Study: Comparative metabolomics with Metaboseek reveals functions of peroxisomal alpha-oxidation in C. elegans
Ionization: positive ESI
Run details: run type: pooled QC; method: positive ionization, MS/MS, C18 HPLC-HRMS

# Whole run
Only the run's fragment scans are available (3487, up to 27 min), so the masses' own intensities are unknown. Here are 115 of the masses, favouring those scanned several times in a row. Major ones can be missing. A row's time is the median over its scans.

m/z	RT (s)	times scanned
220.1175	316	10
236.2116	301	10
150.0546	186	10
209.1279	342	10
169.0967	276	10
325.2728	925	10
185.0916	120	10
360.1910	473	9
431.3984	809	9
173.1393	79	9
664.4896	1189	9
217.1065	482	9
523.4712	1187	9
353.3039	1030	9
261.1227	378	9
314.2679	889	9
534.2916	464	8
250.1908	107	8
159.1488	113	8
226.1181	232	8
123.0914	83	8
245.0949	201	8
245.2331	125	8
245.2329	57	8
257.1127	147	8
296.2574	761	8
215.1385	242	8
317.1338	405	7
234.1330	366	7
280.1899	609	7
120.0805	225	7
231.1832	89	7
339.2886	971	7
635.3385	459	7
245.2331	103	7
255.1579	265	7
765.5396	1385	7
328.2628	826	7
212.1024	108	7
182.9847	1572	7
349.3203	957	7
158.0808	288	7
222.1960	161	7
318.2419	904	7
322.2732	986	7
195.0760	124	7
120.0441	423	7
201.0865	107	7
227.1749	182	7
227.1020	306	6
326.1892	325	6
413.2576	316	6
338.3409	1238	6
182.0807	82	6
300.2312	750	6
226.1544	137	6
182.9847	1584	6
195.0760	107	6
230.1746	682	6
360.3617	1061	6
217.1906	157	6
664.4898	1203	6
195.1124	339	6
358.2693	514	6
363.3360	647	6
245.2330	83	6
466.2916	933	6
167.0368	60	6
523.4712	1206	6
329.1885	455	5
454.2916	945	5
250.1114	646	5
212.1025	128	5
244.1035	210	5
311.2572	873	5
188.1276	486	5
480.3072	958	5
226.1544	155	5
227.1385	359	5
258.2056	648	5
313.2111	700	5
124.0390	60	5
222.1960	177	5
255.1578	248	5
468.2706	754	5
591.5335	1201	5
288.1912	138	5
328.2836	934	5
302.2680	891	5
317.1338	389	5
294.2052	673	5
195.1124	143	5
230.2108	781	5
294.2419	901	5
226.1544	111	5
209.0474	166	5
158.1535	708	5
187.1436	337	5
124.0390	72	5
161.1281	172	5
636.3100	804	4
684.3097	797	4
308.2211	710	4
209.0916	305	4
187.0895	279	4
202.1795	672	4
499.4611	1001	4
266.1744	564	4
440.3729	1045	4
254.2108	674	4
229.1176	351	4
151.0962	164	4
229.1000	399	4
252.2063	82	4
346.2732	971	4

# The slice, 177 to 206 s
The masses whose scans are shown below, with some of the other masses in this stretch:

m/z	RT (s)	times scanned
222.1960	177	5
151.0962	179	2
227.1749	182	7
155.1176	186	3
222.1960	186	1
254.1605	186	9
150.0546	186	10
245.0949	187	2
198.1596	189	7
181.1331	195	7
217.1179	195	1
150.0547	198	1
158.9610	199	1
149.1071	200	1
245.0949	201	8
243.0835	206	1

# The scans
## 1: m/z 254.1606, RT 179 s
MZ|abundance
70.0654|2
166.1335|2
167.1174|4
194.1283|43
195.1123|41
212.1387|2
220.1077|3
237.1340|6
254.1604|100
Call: Assigned product ions: 237.1340 C11H17N4O2+, 195.1123 C10H15N2O2+, 194.1283 C10H16N3O+, 167.1174 C9H15N2O+, 166.1335 C9H16N3+, 70.0654 C4H8N+. [M+H]+ of C11H19N5O2; a weak lead is Verpacamide A, NC(N)=NCCCC1NC(=O)C2CCCN2C1=O or something close to it.

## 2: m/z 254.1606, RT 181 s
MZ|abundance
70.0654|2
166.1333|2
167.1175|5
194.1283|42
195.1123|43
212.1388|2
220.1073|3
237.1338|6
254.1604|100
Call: Fragments: 237.1338 C11H17N4O2+, 195.1123 C10H15N2O2+, 194.1283 C10H16N3O+. [M+H]+ of C11H19N5O2; a weak lead is Verpacamide A, NC(N)=NCCCC1NC(=O)C2CCCN2C1=O or something close to it. Likely class: Carboxylic acids and derivatives.

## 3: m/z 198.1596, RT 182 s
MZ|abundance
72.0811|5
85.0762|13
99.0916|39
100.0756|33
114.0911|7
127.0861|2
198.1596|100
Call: Assigned product ions: 100.0756 C5H10NO+, 99.0916 C5H11N2+. Ion formula probably C10H20N3O+.

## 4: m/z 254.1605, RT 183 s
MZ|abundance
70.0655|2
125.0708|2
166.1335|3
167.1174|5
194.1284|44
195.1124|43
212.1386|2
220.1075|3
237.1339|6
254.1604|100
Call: Fragments: 237.1339 C11H17N4O2+, 195.1124 C10H15N2O2+, 194.1284 C10H16N3O+, 167.1174 C9H15N2O+. [M+H]+ of C11H19N5O2; a weak lead is Verpacamide A, NC(N)=NCCCC1NC(=O)C2CCCN2C1=O or something close to it. Likely class: Carboxylic acids and derivatives.

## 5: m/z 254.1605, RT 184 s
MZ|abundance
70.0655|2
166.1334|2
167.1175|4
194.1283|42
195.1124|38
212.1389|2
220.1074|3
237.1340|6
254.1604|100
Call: Assigned ions: 237.1340 C11H17N4O2+, 195.1124 C10H15N2O2+, 194.1283 C10H16N3O+. [M+H]+ of C11H19N5O2; a weak lead is Verpacamide A, NC(N)=NCCCC1NC(=O)C2CCCN2C1=O or something close to it. Likely class: Carboxylic acids and derivatives.

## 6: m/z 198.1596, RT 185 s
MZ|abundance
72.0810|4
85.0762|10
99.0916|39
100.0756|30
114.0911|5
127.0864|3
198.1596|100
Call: Fragment formulas: 114.0911 C6H12NO+, 100.0756 C5H10NO+, 99.0916 C5H11N2+, 85.0762 C4H9N2+. Ion formula probably C10H20N3O+.

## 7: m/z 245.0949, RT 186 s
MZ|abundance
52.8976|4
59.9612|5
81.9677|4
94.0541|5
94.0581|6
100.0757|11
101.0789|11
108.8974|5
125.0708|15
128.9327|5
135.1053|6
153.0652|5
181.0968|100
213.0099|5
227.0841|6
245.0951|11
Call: Ion C10H17N2O3S+, likely [M+H]+ of C10H16N2O3S; structure open. A better scan would help confirm this.
Possible structures for C10H16N2O3S [M+H]+ (probability):
- Cyclo(L-Pro-OMet), C[S+]([O-])CCC1NC(=O)C2CCCN2C1=O (0.10)
- CS(=O)CCN1CC(=O)N2CCCC2C1=O (0.06)
- other (0.84)

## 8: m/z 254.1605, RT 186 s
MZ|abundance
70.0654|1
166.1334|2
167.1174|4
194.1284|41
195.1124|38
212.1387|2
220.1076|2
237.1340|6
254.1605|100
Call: Fragments: 237.1340 C11H17N4O2+, 212.1387 C10H18N3O2+, 195.1124 C10H15N2O2+, 194.1284 C10H16N3O+, 167.1174 C9H15N2O+, 166.1334 C9H16N3+. [M+H]+ of C11H19N5O2; a weak lead is Verpacamide A, NC(N)=NCCCC1NC(=O)C2CCCN2C1=O or something close to it. Likely class: Carboxylic acids and derivatives.

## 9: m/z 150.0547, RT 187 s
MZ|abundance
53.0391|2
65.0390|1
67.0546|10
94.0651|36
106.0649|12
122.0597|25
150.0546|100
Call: Peaks explained: 122.0597 C7H8NO+, 94.0651 C6H8N+. Ion formula C8H8NO2+; adduct and structure open. Likely class: Pyridines and derivatives.

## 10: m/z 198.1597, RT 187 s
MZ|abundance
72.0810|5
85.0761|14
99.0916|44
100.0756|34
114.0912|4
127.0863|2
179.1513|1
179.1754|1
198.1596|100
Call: Fragments: 100.0756 C5H10NO+, 99.0916 C5H11N2+. Ion formula probably C10H20N3O+.

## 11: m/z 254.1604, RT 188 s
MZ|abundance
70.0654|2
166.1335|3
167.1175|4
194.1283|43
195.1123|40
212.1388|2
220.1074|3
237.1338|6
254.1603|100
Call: Assigned ions: 237.1338 C11H17N4O2+, 195.1123 C10H15N2O2+, 194.1283 C10H16N3O+. [M+H]+ of C11H19N5O2; a weak lead is Verpacamide A, NC(N)=NCCCC1NC(=O)C2CCCN2C1=O or something close to it. Likely class: Carboxylic acids and derivatives.

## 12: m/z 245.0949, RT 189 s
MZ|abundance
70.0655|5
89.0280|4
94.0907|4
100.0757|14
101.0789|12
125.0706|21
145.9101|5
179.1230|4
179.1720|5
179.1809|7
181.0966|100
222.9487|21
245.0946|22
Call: Peaks explained: 181.0966 C9H13N2O2+, 125.0706 C6H9N2O+, 100.0757 C5H10NO+, 70.0655 C4H8N+. Ion C10H17N2O3S+, likely [M+H]+ of C10H16N2O3S; structure open.
Possible structures for C10H16N2O3S [M+H]+ (probability):
- Cyclo(L-Pro-OMet), C[S+]([O-])CCC1NC(=O)C2CCCN2C1=O (0.16)
- CS(=O)CCN1CC(=O)N2CCCC2C1=O (0.09)
- other (0.75)

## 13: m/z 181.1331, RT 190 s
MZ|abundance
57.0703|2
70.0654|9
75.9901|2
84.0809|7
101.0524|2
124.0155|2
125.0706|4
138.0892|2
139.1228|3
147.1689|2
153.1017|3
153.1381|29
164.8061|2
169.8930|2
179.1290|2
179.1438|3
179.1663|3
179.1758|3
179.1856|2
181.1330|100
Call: Ion formula C10H17N2O+; adduct and structure open. A better scan would help confirm this.
Possible structures for C10H16N2O [M+H]+ (probability):
- Smipine, O=CN1CCCCC1C1=NCCC1 (0.08)
- O=C1C2CCCN2CC2CCCN12 (in silico) (0.07)
- other (0.85)

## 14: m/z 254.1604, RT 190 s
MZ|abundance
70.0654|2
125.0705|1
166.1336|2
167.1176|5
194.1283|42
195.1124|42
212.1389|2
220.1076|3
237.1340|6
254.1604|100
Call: Peaks explained: 237.1340 C11H17N4O2+, 195.1124 C10H15N2O2+, 194.1283 C10H16N3O+. [M+H]+ of C11H19N5O2; a weak lead is Verpacamide A, NC(N)=NCCCC1NC(=O)C2CCCN2C1=O or something close to it. Likely class: Carboxylic acids and derivatives.

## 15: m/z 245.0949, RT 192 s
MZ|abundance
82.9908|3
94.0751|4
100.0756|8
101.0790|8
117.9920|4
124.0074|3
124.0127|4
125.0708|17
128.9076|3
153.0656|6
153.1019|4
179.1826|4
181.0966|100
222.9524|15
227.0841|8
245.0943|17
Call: Assigned product ions: 227.0841 C10H15N2O2S+, 181.0966 C9H13N2O2+, 153.0656 C7H9N2O2+, 125.0708 C6H9N2O+, 100.0756 C5H10NO+. [M+H]+ of C10H16N2O3S; a weak lead is Cyclo(L-Pro-OMet), C[S+]([O-])CCC1NC(=O)C2CCCN2C1=O or something close to it. Likely class: Carboxylic acids and derivatives.

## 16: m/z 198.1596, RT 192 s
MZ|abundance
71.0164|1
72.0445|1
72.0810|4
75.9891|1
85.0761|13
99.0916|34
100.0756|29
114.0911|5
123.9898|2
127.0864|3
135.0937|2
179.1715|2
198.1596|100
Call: Fragments: 114.0911 C6H12NO+, 100.0756 C5H10NO+, 99.0916 C5H11N2+, 85.0761 C4H9N2+. Ion formula probably C10H20N3O+.

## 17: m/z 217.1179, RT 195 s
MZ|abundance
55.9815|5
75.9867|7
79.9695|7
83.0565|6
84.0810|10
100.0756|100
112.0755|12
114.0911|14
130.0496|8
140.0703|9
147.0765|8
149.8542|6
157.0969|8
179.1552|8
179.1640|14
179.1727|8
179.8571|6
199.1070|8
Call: Assigned ions: 114.0911 C6H12NO+, 112.0755 C6H10NO+, 100.0756 C5H10NO+. Ion C9H17N2O4+, likely [M+H]+ of C9H16N2O4; structure open.

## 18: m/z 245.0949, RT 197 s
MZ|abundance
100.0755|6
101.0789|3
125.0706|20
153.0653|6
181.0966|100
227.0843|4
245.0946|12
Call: Assigned ions: 181.0966 C9H13N2O2+, 153.0653 C7H9N2O2+, 125.0706 C6H9N2O+, 100.0755 C5H10NO+. [M+H]+ of C10H16N2O3S; a weak lead is Cyclo(L-Pro-OMet), C[S+]([O-])CCC1NC(=O)C2CCCN2C1=O or something close to it. Likely class: Carboxylic acids and derivatives.

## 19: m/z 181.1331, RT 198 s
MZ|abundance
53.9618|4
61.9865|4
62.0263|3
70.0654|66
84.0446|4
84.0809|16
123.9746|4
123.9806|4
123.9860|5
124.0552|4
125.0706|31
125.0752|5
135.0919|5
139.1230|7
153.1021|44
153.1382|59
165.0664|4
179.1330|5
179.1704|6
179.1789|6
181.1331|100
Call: Assigned ions: 153.1382 C9H17N2+, 70.0654 C4H8N+. Ion formula C10H17N2O+; adduct and structure open.

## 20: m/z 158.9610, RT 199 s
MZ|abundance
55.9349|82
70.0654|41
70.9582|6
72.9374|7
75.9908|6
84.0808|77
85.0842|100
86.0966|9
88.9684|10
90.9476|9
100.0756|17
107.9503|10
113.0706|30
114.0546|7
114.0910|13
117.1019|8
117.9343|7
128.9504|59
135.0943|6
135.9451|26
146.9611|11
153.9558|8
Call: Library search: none. No confident formula. Neutral losses: CH2O to 128.9504.

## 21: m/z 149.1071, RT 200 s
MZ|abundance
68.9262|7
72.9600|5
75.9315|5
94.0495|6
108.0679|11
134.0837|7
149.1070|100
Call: Ion C9H13N2+, likely [M+H]+ of C9H12N2; structure open.

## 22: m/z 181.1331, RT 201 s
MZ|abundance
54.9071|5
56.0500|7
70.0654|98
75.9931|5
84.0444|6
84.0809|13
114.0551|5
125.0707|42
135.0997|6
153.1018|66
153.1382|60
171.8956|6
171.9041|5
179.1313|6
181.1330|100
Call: Assigned product ions: 153.1018 C8H13N2O+, 70.0654 C4H8N+. Ion formula C10H17N2O+; adduct and structure open.

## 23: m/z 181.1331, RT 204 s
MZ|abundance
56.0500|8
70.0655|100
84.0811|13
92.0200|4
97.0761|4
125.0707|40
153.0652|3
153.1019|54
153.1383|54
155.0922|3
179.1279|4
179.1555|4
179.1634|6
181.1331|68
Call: Ion formula C10H17N2O+; adduct and structure open.

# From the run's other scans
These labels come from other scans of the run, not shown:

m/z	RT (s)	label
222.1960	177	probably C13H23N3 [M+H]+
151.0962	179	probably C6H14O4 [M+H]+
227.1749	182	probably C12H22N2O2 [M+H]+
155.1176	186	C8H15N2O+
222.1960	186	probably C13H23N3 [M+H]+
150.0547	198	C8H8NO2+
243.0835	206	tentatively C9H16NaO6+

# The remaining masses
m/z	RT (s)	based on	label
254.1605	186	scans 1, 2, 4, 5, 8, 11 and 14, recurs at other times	tentatively Verpacamide A or an isomer, C11H19N5O2 [M+H]+ (perhaps background, or a peak's tail)
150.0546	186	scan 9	C8H8NO2+
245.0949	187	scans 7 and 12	probably C10H16N2O3S [M+H]+
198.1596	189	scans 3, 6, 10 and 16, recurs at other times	tentatively C10H20N3O+ (perhaps background, or a peak's tail)
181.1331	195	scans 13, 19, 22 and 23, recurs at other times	probably C10H17N2O+ (perhaps background, or a peak's tail)
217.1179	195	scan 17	probably C9H16N2O4 [M+H]+
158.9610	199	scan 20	unlabelled
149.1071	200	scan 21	probably C9H12N2 [M+H]+
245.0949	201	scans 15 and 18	tentatively Cyclo(L-Pro-OMet) or an isomer, C10H16N2O3S [M+H]+